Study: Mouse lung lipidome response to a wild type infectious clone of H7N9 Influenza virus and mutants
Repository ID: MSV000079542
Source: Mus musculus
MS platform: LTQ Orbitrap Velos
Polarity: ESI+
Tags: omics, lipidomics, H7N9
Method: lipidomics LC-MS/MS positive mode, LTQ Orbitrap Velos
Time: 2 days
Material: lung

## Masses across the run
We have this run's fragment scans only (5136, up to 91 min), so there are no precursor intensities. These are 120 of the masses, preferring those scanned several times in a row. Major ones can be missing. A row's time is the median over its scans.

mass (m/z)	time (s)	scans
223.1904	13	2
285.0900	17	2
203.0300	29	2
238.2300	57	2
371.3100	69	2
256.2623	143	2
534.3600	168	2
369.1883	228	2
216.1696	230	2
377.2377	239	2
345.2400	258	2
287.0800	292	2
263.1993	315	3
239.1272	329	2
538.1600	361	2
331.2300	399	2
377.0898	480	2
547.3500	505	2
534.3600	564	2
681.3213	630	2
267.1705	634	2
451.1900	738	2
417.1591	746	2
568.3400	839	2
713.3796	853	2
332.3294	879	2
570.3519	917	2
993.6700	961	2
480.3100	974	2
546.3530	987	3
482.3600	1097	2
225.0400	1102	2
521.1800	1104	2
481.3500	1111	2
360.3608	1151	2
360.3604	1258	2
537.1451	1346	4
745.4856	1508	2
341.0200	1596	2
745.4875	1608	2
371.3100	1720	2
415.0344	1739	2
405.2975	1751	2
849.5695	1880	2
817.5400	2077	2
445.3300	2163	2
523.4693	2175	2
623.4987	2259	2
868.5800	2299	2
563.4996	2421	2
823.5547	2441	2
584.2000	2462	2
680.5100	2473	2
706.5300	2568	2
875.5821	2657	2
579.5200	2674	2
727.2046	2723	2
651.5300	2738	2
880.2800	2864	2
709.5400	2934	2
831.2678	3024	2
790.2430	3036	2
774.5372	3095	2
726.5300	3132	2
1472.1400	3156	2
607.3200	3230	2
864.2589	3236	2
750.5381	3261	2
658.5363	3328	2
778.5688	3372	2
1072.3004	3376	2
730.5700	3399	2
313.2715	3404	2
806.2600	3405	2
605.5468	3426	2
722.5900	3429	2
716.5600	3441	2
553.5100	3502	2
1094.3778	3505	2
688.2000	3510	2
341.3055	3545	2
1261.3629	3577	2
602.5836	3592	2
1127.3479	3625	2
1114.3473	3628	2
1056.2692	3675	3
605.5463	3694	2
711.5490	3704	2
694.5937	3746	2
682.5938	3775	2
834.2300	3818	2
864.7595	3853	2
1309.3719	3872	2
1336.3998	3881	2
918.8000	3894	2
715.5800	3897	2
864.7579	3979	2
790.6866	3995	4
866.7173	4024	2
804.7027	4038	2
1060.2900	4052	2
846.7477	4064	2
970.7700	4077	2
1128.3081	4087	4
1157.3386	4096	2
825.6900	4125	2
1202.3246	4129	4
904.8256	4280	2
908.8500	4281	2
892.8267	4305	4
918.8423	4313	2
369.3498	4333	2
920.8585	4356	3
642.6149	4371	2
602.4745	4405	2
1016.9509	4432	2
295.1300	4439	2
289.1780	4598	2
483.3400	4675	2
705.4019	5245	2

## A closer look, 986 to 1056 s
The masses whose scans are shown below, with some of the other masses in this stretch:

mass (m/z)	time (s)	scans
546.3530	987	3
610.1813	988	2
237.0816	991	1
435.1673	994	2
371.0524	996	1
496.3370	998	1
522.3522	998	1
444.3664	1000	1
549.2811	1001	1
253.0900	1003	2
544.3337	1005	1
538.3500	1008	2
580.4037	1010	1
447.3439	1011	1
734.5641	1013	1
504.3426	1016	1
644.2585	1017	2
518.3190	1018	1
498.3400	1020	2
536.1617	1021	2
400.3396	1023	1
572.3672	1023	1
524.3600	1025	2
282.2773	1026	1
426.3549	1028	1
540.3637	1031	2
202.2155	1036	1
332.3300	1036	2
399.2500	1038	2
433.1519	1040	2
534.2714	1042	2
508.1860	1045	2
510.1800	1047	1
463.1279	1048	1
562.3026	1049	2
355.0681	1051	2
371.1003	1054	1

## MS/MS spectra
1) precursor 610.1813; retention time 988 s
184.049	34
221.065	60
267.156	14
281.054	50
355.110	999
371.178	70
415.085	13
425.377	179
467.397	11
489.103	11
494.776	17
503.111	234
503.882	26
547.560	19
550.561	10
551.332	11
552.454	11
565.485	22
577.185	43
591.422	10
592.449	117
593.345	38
Likely siloxane background ion. This scan alone may not settle the call.

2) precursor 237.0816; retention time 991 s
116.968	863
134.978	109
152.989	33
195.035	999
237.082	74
Likely inorganic or metal-containing ion.

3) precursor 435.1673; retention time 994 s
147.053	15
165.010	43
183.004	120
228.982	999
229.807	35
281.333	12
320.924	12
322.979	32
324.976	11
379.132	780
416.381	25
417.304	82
The ion is C19H33O7P2+. This scan alone may not settle the call.

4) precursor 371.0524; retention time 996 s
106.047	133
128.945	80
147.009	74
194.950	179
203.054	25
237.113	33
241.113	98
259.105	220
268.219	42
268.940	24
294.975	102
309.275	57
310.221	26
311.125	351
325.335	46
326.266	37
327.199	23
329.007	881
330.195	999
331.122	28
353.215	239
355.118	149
Likely metal adduct ion. This scan alone may not settle the call.

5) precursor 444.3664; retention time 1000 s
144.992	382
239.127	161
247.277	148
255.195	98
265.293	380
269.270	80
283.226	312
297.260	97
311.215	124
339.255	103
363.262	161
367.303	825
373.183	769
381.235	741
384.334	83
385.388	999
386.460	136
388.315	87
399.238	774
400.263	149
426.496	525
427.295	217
Ion formula probably C25H50NO5+. This scan alone may not settle the call. Some main peaks are unassigned, so the spectrum may be mixed.

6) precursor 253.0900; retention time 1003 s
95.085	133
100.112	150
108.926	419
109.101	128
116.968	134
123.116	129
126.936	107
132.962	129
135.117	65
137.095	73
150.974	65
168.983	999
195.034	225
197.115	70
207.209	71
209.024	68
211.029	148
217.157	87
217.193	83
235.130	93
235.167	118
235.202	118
By mass alone: 137.095 C9H13O+, 135.117 C10H15+, 123.116 C9H15+, 109.101 C8H13+, 95.085 C7H11+.

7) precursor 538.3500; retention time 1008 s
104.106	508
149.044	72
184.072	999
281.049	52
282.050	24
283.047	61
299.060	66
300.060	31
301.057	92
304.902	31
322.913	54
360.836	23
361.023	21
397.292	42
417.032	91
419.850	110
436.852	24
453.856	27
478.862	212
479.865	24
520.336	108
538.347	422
Likely the lipid LPC 18:1;O (C26H52NO8P, [M+H]+).
Peak formulas, by exact mass: 104.106 C5H14NO+; 149.044 C5H9O5+; 184.072 C5H15NO4P+; 397.292 C23H41O5+; 520.336 C26H51NO7P+ loss of H2O; 538.347 precursor

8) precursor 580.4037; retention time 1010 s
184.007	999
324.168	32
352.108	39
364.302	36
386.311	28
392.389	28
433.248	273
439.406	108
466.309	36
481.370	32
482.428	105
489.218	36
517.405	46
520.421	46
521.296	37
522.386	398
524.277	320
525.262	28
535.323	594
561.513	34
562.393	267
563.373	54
Neutral losses: H2O to 562.393, H3PO4 to 482.428.

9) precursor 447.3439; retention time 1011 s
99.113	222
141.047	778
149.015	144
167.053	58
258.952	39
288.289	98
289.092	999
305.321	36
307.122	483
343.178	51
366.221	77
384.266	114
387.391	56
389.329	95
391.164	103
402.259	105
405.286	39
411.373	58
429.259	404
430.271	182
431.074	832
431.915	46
Ion formula probably C28H47O4+. This scan alone may not settle the call. Some main peaks are unassigned, so the spectrum may be mixed.

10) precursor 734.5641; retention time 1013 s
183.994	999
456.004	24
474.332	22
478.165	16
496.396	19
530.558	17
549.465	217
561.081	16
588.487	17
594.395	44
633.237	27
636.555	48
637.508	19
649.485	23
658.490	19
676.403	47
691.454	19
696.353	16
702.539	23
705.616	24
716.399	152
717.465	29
Ion formula probably C40H81NO8P+.

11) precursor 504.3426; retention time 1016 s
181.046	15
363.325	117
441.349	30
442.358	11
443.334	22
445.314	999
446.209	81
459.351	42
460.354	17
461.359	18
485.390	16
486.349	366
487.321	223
The ion is C26H51NO6P+. This scan alone may not settle the call.

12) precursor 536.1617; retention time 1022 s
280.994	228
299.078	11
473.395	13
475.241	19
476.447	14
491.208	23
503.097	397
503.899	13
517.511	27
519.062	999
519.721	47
Likely siloxane background ion. This scan alone may not settle the call.

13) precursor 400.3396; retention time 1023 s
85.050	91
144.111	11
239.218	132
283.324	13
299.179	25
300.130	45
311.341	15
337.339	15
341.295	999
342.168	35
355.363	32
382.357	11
The ion is C23H46NO4+. This scan alone may not settle the call.

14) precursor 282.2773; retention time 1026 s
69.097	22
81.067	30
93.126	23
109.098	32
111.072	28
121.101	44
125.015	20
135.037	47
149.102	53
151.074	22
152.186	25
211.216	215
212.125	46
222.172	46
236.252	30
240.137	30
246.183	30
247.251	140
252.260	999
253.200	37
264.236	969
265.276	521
Ion formula probably C18H36NO+. Some main peaks are unassigned, so the spectrum may be mixed.

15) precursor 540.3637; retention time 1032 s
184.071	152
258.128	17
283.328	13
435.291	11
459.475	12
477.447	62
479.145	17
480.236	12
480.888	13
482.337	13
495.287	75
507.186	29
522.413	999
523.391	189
The ion is C26H55NO8P+. This scan alone may not settle the call. Some main peaks are unassigned, so the spectrum may be mixed.

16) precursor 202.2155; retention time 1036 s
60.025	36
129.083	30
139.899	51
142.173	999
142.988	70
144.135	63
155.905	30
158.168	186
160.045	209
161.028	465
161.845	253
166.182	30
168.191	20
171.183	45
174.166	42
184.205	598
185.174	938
Ion formula probably C12H28NO+. Some main peaks are unassigned, so the spectrum may be mixed.

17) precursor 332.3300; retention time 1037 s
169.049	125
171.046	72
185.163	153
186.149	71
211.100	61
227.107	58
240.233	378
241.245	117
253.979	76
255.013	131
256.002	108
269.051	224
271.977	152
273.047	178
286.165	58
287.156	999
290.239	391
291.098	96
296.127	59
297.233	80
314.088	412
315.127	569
The ion is C23H42N+. This scan alone may not settle the call. Some main peaks are unassigned, so the spectrum may be mixed.

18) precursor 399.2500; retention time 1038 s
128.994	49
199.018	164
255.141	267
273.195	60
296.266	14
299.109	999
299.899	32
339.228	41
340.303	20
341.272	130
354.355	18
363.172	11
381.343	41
The ion is C18H40O7P+. This scan alone may not settle the call. Some main peaks are unassigned, so the spectrum may be mixed.

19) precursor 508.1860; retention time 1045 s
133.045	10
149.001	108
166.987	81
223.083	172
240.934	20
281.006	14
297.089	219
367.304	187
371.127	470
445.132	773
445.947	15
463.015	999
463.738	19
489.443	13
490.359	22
Likely siloxane background ion. This scan alone may not settle the call.

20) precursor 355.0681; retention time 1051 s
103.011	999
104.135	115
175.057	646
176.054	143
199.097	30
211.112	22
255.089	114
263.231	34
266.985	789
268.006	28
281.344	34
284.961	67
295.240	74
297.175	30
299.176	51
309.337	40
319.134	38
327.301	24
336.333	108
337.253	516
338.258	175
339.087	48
Likely siloxane background ion. This scan alone may not settle the call.

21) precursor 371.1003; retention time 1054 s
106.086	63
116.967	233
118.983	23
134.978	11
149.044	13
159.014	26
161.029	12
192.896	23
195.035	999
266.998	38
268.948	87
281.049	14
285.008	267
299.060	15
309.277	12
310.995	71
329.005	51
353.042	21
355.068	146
Likely siloxane background ion. This scan alone may not settle the call.

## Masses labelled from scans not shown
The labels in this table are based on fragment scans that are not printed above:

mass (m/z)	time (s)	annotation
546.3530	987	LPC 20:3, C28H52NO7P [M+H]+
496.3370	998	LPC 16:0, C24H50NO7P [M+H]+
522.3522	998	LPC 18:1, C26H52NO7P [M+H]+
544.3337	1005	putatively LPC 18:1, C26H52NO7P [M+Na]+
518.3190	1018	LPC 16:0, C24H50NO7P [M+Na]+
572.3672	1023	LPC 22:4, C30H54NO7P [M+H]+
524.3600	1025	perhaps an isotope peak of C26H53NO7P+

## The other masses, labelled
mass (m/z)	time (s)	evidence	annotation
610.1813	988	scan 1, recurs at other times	probably a siloxane background ion (perhaps background, or a peak's tail)
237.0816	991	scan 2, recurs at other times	probably an inorganic or metal-containing ion (perhaps background, or a peak's tail)
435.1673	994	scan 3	probably C19H33O7P2+
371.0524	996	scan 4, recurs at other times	probably a metal adduct ion (perhaps background, or a peak's tail)
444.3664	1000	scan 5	tentatively C25H50NO5+ (the spectrum may be mixed)
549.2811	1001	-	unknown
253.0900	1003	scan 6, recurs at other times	unknown (perhaps background, or a peak's tail)
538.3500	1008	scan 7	likely LPC 18:1;O, C26H52NO8P [M+H]+
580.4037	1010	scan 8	unknown
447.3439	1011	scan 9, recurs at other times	tentatively C28H47O4+ (the spectrum may be mixed) (perhaps background, or a peak's tail)
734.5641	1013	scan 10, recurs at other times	tentatively C40H81NO8P+ (perhaps background, or a peak's tail)
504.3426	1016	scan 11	probably C26H51NO6P+
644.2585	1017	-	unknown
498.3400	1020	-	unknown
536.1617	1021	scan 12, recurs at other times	probably a siloxane background ion (perhaps background, or a peak's tail)
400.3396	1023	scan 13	probably C23H46NO4+
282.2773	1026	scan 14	tentatively C18H36NO+ (the spectrum may be mixed)
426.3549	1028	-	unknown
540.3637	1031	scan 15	probably C26H55NO8P+ (the spectrum may be mixed)
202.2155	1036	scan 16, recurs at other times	tentatively C12H28NO+ (the spectrum may be mixed) (perhaps background, or a peak's tail)
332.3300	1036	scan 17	probably C23H42N+ (the spectrum may be mixed)
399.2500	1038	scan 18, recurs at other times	probably C18H40O7P+ (the spectrum may be mixed) (perhaps background, or a peak's tail)
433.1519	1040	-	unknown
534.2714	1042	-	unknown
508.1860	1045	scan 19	probably a siloxane background ion
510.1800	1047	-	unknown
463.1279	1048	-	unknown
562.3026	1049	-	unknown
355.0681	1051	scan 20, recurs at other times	probably a siloxane background ion (perhaps background, or a peak's tail)
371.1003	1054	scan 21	probably a siloxane background ion